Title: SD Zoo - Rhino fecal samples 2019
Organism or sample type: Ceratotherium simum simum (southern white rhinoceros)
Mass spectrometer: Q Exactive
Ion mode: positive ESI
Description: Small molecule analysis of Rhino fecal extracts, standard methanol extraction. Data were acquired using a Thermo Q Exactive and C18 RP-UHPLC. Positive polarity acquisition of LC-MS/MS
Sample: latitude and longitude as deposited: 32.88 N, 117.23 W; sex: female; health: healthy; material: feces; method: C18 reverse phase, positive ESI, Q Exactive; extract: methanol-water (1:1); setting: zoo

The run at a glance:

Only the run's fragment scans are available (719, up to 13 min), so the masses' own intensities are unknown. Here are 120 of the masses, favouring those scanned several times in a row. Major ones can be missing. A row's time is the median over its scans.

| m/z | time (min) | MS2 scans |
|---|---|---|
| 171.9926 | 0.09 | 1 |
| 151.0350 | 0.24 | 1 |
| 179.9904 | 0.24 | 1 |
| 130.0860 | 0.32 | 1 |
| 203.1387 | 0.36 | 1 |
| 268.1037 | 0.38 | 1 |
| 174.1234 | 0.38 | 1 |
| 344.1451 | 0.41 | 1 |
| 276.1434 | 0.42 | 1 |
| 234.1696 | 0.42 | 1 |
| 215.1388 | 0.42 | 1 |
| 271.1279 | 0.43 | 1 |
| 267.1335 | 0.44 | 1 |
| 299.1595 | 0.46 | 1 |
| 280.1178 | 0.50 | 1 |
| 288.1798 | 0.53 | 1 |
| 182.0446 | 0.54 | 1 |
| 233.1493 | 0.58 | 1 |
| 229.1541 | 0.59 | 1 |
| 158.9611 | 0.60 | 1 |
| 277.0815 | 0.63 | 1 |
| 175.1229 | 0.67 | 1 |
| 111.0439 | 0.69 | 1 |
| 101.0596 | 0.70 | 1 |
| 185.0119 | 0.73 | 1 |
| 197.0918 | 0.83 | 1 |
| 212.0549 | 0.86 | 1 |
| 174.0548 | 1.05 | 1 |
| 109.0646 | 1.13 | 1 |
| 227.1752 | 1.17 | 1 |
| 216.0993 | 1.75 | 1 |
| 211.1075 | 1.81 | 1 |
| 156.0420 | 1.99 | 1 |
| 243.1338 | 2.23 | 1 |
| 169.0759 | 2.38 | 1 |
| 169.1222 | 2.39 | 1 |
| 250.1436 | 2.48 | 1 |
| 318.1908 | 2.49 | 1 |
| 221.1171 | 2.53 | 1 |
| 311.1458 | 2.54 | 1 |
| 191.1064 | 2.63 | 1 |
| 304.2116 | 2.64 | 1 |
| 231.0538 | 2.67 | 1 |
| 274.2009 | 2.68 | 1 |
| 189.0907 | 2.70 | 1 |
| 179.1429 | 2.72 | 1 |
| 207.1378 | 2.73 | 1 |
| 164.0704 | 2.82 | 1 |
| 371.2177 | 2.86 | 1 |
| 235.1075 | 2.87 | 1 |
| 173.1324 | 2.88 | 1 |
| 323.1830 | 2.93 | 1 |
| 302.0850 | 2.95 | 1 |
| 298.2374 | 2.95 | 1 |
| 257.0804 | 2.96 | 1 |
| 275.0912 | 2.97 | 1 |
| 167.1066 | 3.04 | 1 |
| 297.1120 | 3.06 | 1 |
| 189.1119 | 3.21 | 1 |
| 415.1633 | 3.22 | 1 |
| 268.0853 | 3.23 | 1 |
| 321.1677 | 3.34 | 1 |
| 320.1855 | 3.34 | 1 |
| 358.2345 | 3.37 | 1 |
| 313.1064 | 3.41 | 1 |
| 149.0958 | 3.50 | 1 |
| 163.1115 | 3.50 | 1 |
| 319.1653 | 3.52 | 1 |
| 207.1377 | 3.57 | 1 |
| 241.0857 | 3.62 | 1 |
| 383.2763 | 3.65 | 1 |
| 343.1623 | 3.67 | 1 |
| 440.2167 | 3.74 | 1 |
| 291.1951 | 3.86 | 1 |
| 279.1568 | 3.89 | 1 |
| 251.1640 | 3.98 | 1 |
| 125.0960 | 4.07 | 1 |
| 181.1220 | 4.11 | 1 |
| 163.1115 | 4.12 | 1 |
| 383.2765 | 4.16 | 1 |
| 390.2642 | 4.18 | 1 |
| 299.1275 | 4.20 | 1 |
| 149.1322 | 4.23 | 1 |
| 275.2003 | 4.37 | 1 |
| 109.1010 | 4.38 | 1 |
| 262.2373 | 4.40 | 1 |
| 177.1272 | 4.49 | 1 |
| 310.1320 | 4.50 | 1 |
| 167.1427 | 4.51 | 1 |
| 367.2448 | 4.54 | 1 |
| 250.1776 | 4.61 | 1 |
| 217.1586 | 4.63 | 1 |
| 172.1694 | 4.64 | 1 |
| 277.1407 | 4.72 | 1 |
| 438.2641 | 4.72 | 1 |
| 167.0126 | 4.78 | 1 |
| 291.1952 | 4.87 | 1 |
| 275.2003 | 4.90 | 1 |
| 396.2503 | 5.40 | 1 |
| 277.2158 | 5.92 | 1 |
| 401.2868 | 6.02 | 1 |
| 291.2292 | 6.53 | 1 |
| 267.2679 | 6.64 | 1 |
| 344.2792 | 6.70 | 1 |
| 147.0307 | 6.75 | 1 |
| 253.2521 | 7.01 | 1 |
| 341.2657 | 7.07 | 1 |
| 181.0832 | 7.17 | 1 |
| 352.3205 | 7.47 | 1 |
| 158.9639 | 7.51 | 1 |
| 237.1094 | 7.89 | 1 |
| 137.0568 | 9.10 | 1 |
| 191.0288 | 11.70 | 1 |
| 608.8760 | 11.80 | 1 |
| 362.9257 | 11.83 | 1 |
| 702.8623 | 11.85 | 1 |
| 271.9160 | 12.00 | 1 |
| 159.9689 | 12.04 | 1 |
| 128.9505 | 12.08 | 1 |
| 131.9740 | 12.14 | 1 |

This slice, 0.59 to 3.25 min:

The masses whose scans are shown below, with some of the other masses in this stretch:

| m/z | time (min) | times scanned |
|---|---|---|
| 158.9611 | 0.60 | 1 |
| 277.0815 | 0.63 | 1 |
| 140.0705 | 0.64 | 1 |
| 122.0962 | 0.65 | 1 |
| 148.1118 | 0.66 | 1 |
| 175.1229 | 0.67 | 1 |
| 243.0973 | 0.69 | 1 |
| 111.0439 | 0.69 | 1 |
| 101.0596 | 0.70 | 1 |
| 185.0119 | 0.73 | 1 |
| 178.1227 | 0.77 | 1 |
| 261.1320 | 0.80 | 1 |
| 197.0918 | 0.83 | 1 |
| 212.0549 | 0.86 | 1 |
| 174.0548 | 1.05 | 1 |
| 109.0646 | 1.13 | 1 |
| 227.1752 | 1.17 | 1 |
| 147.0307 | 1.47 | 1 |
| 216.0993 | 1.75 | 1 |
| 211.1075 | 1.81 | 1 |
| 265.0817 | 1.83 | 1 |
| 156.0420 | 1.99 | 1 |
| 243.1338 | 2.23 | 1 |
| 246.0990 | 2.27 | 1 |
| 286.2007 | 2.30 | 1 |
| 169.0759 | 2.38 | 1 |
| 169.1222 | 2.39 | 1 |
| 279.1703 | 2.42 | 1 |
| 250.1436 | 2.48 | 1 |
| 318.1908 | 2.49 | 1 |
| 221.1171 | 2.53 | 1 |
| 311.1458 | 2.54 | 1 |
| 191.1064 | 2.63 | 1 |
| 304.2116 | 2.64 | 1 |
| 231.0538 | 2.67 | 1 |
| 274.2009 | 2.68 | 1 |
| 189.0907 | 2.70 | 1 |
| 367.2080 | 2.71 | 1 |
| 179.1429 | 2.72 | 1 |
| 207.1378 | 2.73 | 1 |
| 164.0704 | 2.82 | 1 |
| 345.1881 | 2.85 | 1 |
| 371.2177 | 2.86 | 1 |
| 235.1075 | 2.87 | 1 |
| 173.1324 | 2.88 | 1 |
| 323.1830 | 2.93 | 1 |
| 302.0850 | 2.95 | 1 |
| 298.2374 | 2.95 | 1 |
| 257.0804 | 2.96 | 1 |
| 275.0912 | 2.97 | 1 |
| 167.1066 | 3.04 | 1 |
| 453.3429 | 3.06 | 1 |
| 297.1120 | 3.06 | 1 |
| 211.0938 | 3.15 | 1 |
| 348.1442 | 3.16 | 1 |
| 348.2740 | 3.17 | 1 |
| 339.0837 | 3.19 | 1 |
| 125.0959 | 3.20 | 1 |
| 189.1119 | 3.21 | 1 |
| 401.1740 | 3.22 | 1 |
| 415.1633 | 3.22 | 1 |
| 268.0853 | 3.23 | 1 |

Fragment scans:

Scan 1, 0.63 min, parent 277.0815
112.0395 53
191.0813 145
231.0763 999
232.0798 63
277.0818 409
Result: C13H13N2O5+; most likely C13H12N2O5 as [M+H]+. No structure assigned. (p = 0.75).
Peak assignments: m/z 277.0818 precursor; m/z 231.0763 C12H11N2O3+ (loss of CH2O2); m/z 191.0813 C10H11N2O2+ (loss of C3H2O3); m/z 112.0395 C5H6NO2+

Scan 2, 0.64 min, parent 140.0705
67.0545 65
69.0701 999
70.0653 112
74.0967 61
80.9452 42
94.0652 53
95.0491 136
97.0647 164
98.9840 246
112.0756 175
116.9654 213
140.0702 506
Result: The ion is C7H10NO2+. (p = 0.99).
Peak assignments: m/z 140.0702 precursor; m/z 112.0756 C6H10NO+ (loss of CO); m/z 97.0647 C6H9O+ (loss of HNCO); m/z 95.0491 C6H7O+ (loss of CH3NO); m/z 94.0652 C6H8N+ (loss of CH2O2); m/z 70.0653 C4H8N+ (loss of C3H2O2); m/z 69.0701 C5H9+ (loss of C2HNO2); m/z 67.0545 C5H7+ (loss of C2H3NO2)

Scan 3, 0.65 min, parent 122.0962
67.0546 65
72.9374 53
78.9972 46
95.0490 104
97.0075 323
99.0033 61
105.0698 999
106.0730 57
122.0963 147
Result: The ion is C8H12N+. (p = 1.00). Likely class: Benzene and substituted derivatives.
Peak assignments: m/z 122.0963 precursor; m/z 105.0698 C8H9+ (loss of NH3); m/z 67.0546 C5H7+ (loss of C3H5N)

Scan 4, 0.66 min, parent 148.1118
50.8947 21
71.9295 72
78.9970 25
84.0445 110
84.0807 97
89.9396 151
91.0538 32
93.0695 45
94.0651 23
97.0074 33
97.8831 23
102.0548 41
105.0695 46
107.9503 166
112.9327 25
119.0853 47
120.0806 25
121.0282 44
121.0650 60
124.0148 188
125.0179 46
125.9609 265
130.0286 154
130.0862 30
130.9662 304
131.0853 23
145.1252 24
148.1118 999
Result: The ion is C10H14N+. Possibly formed in the source. Much of the strong signal is not assigned to this ion.

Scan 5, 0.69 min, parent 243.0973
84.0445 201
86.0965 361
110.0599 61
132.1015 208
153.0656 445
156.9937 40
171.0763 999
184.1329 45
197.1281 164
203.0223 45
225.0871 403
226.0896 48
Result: The ion is C10H15N2O5+. (p = 0.94).
Peak assignments: m/z 225.0871 C10H13N2O4+ (loss of H2O); m/z 171.0763 C7H11N2O3+ (loss of C3H4O2); m/z 153.0656 C7H9N2O2+ (loss of C3H6O3); m/z 110.0599 C6H8NO+; m/z 86.0965 C5H12N+; m/z 84.0445 C4H6NO+

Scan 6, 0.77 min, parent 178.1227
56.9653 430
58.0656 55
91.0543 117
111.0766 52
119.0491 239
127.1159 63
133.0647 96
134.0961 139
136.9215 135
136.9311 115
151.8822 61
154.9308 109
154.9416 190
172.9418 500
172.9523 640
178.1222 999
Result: Tentative composition C11H16NO+. Much of the strong signal is not assigned to this ion.

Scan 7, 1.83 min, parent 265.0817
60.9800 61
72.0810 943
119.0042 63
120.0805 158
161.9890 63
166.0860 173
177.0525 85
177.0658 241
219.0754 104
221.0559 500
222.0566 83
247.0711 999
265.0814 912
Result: Tentative composition C12H13N2O5+. (p = 0.64).
Peak assignments: m/z 265.0814 precursor; m/z 247.0711 C12H11N2O4+ (loss of H2O); m/z 221.0559 C10H9N2O4+ (loss of C2H4O); m/z 219.0754 C11H11N2O3+ (loss of CH2O2); m/z 177.0658 C9H9N2O2+ (loss of C3H4O3); m/z 166.0860 C9H12NO2+ (loss of C3HNO3); m/z 120.0805 C8H10N+

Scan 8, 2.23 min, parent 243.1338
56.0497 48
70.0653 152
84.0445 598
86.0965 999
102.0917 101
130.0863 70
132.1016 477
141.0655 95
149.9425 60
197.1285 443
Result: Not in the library, but it fragments like Pyroglutamylvaline (CC(C)C(NC(=O)C1CCC(=O)N1)C(=O)O) offset by +14.0157 = +CH2. Formula C11H18N2O4, [M+H]+. Reads as one more CH2 (methylated form or homolog). Treat the relationship as a lead only.
Peak assignments: m/z 197.1285 C10H17N2O2+ (loss of CH2O2); m/z 132.1016 C6H14NO2+; m/z 130.0863 C6H12NO2+; m/z 86.0965 C5H12N+; m/z 84.0445 C4H6NO+; m/z 70.0653 C4H8N+; m/z 56.0497 C3H6N+

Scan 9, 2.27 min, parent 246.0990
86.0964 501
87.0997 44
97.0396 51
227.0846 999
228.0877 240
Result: By mass alone: 97.0396 C4H5N2O+, 86.0964 C5H12N+. Possible markers: 86.0964 (leucine or isoleucine immonium).

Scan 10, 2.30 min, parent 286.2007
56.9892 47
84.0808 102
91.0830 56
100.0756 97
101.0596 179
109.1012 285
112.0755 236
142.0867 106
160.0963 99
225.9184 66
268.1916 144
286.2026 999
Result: The ion is C15H28NO4+. (p = 1.00).
Peak assignments: m/z 286.2026 precursor; m/z 160.0963 C7H14NO3+; m/z 142.0867 C7H12NO2+; m/z 112.0755 C6H10NO+; m/z 109.1012 C8H13+; m/z 101.0596 C5H9O2+; m/z 100.0756 C5H10NO+; m/z 84.0808 C5H10N+

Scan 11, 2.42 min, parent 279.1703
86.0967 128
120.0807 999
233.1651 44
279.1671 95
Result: [M+H]+, C15H22N2O3, CC(C)CC(NC(=O)C(N)Cc1ccccc1)C(=O)O, H-Phe-Leu-OH [level 2] Ambiguous: Phenylalanylisoleucine (CCC(C)C(NC(=O)C(N)Cc1ccccc1)C(=O)O) fits too.
Peak assignments: m/z 279.1671 precursor; m/z 233.1651 C14H21N2O+ (loss of CH2O2); m/z 120.0807 C8H10N+; m/z 86.0967 C5H12N+

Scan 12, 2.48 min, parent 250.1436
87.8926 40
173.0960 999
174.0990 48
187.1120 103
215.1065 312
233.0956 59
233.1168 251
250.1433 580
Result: The ion is C14H20NO3+. (p = 1.00).
Peak assignments: m/z 250.1433 precursor; m/z 233.1168 C14H17O3+ (loss of NH3); m/z 215.1065 C14H15O2+ (loss of H2O + NH3); m/z 187.1120 C13H15O+ (loss of CH5NO2); m/z 173.0960 C12H13O+ (loss of C2H7NO2)

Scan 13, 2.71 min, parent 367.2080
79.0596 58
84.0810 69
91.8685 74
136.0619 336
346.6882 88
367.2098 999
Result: By mass alone: 136.0619 C5H6N5+, 84.0810 C5H10N+. Possible markers: 136.0619 (protonated adenine), 84.0810 (lysine or pipecolate immonium).

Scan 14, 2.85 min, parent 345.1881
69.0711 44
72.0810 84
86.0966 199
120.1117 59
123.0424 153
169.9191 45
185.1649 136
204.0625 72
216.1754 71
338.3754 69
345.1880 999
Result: By mass alone: 86.0966 C5H12N+, 72.0810 C4H10N+. Possible markers: 86.0966 (leucine or isoleucine immonium).

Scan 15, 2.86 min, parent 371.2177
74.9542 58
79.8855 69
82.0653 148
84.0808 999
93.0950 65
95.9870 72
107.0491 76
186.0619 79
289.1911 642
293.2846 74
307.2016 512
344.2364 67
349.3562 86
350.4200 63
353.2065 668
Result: The ion is C18H31N2O6+. (p = 0.99).
Peak assignments: m/z 353.2065 C18H29N2O5+ (loss of H2O); m/z 307.2016 C17H27N2O3+ (loss of CH2O2 + H2O); m/z 289.1911 C17H25N2O2+; m/z 107.0491 C7H7O+; m/z 84.0808 C5H10N+; m/z 82.0653 C5H8N+

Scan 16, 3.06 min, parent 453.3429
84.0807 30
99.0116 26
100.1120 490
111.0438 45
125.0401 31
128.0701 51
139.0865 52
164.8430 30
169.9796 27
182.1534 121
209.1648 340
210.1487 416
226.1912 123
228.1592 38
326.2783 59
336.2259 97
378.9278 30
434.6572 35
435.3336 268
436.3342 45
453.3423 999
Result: The ion is C24H45N4O4+. (p = 1.00). Likely class: Lactams.
Peak assignments: m/z 453.3423 precursor; m/z 435.3336 C24H43N4O3+ (loss of H2O); m/z 228.1592 C12H22NO3+; m/z 226.1912 C12H24N3O+; m/z 210.1487 C12H20NO2+; m/z 209.1648 C12H21N2O+; m/z 182.1534 C11H20NO+; m/z 139.0865 C7H11N2O+; m/z 128.0701 C6H10NO2+; m/z 111.0438 C6H7O2+; m/z 100.1120 C6H14N+; m/z 84.0807 C5H10N+

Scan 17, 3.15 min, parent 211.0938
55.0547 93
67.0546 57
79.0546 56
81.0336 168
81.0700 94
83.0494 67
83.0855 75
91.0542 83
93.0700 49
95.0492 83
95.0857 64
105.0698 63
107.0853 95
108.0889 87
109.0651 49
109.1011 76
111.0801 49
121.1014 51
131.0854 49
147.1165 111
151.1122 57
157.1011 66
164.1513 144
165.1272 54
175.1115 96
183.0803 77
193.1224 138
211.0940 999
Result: C9H16NaO4+; most likely C9H16O4 as [M+Na]+. No structure assigned. (p = 0.72).
Peak assignments: m/z 211.0940 precursor; m/z 111.0801 C7H11O+; m/z 109.1011 C8H13+; m/z 109.0651 C7H9O+; m/z 107.0853 C8H11+; m/z 105.0698 C8H9+; m/z 95.0857 C7H11+; m/z 95.0492 C6H7O+; m/z 93.0700 C7H9+; m/z 91.0542 C7H7+; m/z 83.0855 C6H11+; m/z 83.0494 C5H7O+; m/z 81.0700 C6H9+; m/z 81.0336 C5H5O+; m/z 79.0546 C6H7+; m/z 67.0546 C5H7+; m/z 55.0547 C4H7+
Ranked candidates for C9H16O4 [M+Na]+: 0.08 Azelaic acid, O=C(O)CCCCCCCC(=O)O; 0.04 Suberic acid monomethyl ester, COC(=O)CCCCCCC(=O)O; 0.88 other

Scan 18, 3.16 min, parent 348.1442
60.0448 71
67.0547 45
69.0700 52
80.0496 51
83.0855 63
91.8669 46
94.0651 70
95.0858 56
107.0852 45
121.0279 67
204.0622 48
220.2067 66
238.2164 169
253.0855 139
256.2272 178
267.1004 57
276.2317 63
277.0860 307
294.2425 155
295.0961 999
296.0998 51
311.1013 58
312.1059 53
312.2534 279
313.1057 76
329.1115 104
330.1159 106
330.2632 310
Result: C18H22NO6+; most likely C18H18O6 as [M+NH4]+. No structure assigned. (p = 0.82).
Peak assignments: m/z 295.0961 C18H15O4+ (loss of 2 H2O + NH3); m/z 277.0860 C18H13O3+; m/z 267.1004 C17H15O3+; m/z 253.0855 C16H13O3+; m/z 121.0279 C7H5O2+; m/z 107.0852 C8H11+; m/z 95.0858 C7H11+; m/z 83.0855 C6H11+; m/z 69.0700 C5H9+; m/z 67.0547 C5H7+
Ranked candidates for C18H18O6 [M+NH4]+: 0.11 O=C(O)CCc1ccc(O)c(-c2cc(CCC(=O)O)ccc2O)c1; 0.89 other

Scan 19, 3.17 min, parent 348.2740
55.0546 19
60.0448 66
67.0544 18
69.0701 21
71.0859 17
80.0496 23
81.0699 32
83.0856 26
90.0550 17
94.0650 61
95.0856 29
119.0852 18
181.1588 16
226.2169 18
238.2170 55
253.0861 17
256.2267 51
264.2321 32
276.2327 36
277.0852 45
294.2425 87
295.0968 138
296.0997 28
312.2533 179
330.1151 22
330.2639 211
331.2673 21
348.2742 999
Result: C18H38NO5+; most likely C18H37NO5 as [M+H]+. No structure assigned. (p = 0.95).
Peak assignments: m/z 348.2742 precursor; m/z 330.2639 C18H36NO4+ (loss of H2O); m/z 312.2533 C18H34NO3+ (loss of 2 H2O); m/z 294.2425 C18H32NO2+ (loss of 3 H2O); m/z 276.2327 C18H30NO+; m/z 264.2321 C17H30NO+; m/z 256.2267 C15H30NO2+ (loss of C3H8O3); m/z 238.2170 C15H28NO+; m/z 226.2169 C14H28NO+; m/z 181.1588 C12H21O+; m/z 119.0852 C9H11+; m/z 95.0856 C7H11+; m/z 94.0650 C6H8N+; m/z 90.0550 C3H8NO2+; m/z 83.0856 C6H11+; m/z 81.0699 C6H9+; m/z 80.0496 C5H6N+; m/z 71.0859 C5H11+; m/z 69.0701 C5H9+; m/z 67.0544 C5H7+; m/z 60.0448 C2H6NO+; m/z 55.0546 C4H7+
Ranked candidates for C18H37NO5 [M+H]+: 0.18 OCCCCCCCCCCCCC(O)C1NC(CO)C(O)C1O; 0.13 Broussonetine M, OCCCC(O)CCCCCCCCCC1NC(CO)C(O)C1O; 0.08 OCCCCC(O)CCCCCCCCC1NC(CO)C(O)C1O; 0.61 other

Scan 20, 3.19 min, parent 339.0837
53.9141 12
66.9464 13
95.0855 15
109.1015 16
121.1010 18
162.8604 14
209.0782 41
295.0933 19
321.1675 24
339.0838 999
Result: Tentative composition C17H16NaO6+.

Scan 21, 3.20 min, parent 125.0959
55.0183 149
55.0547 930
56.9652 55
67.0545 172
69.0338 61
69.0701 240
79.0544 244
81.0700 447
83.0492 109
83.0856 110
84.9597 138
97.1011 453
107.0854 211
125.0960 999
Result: C8H13O+; most likely C8H12O as [M+H]+. No structure assigned. (p = 0.79).
Peak assignments: m/z 125.0960 precursor; m/z 107.0854 C8H11+ (loss of H2O); m/z 97.1011 C7H13+ (loss of CO); m/z 83.0856 C6H11+ (loss of C2H2O); m/z 83.0492 C5H7O+ (loss of C3H6); m/z 81.0700 C6H9+ (loss of C2H4O); m/z 79.0544 C6H7+ (loss of C2H6O); m/z 69.0701 C5H9+ (loss of C3H4O); m/z 69.0338 C4H5O+ (loss of C4H8); m/z 67.0545 C5H7+ (loss of C3H6O); m/z 55.0547 C4H7+ (loss of C4H6O); m/z 55.0183 C3H3O+ (loss of C5H10)

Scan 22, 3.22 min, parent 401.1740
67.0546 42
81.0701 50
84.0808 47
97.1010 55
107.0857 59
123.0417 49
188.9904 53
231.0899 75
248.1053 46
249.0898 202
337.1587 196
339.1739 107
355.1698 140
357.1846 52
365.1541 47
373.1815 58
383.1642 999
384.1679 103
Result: Losses from the precursor: H2O to 383.1642, CH2O2 to 355.1698, CH2O2 + H2O to 337.1587. By mass alone: 107.0857 C8H11+, 97.1010 C7H13+, 81.0701 C6H9+.

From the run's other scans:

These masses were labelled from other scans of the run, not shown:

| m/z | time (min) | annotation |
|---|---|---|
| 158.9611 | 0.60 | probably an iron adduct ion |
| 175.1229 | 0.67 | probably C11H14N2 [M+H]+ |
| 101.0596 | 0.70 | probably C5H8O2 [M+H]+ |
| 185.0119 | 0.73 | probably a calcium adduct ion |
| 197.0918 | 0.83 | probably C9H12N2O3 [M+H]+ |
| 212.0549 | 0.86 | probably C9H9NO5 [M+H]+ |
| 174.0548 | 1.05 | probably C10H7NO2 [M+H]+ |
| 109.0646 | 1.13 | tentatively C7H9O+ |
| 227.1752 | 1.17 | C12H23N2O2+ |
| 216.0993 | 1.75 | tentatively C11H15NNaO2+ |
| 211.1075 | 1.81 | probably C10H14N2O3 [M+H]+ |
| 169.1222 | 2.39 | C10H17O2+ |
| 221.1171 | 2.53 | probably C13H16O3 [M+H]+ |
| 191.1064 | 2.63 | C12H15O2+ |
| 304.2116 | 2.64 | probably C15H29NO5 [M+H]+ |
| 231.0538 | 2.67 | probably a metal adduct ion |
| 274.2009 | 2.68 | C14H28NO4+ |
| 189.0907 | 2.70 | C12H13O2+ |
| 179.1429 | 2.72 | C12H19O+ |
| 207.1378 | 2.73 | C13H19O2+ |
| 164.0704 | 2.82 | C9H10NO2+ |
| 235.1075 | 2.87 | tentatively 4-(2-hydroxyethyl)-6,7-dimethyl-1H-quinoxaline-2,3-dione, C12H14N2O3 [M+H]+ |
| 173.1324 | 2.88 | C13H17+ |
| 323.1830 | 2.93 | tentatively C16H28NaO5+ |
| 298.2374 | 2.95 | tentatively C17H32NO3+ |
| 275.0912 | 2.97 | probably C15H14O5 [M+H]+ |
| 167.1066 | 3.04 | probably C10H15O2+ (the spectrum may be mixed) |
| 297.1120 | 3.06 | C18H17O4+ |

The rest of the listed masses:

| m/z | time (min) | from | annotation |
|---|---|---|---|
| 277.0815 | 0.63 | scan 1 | probably C13H12N2O5 [M+H]+ |
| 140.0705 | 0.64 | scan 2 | C7H10NO2+ |
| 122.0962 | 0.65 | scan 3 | C8H12N+ |
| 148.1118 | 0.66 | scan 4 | probably C10H14N+ (the spectrum may be mixed) |
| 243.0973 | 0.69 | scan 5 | C10H15N2O5+ |
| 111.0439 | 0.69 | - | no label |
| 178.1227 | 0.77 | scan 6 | tentatively C11H16NO+ (the spectrum may be mixed) |
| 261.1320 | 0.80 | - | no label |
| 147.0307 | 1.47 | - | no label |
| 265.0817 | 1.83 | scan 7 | tentatively C12H13N2O5+ |
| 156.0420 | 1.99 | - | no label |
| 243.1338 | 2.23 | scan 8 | probably C11H18N2O4 [M+H]+ |
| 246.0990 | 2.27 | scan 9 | no label |
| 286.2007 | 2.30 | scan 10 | C15H28NO4+ |
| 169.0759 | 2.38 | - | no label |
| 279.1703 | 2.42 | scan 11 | putatively H-Phe-Leu-OH or an isomer, C15H22N2O3 [M+H]+ |
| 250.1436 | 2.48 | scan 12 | C14H20NO3+ |
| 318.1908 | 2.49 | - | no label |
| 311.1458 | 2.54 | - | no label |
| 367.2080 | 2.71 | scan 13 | no label |
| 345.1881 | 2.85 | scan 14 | no label |
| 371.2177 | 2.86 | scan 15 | C18H31N2O6+ |
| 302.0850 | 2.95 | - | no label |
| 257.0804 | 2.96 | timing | probably [M+H-H2O]+ of the molecule that gives 275.0912 (C15H14O5) |
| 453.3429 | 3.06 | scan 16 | C24H45N4O4+ |
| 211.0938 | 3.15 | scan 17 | probably C9H16O4 [M+Na]+ |
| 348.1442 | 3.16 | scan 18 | probably C18H18O6 [M+NH4]+ |
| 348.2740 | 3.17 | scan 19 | probably C18H37NO5 [M+H]+ |
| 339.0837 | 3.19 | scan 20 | tentatively C17H16NaO6+ |
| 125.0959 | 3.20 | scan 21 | probably C8H12O [M+H]+ |
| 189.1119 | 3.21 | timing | probably [M+H]+ of the molecule that gives 211.0938 (C9H16O4) |
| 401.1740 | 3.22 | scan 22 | no label |
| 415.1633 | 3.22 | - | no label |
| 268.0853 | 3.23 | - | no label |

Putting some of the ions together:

- At 2.97 min, 2 masses probably come from one molecule, C15H14O5: 275.0912 [M+H]+ and 257.0804 [M+H-H2O]+.
- At 3.15 min, 2 masses probably come from one molecule, C9H16O4: 211.0938 [M+Na]+ and 189.1119 [M+H]+.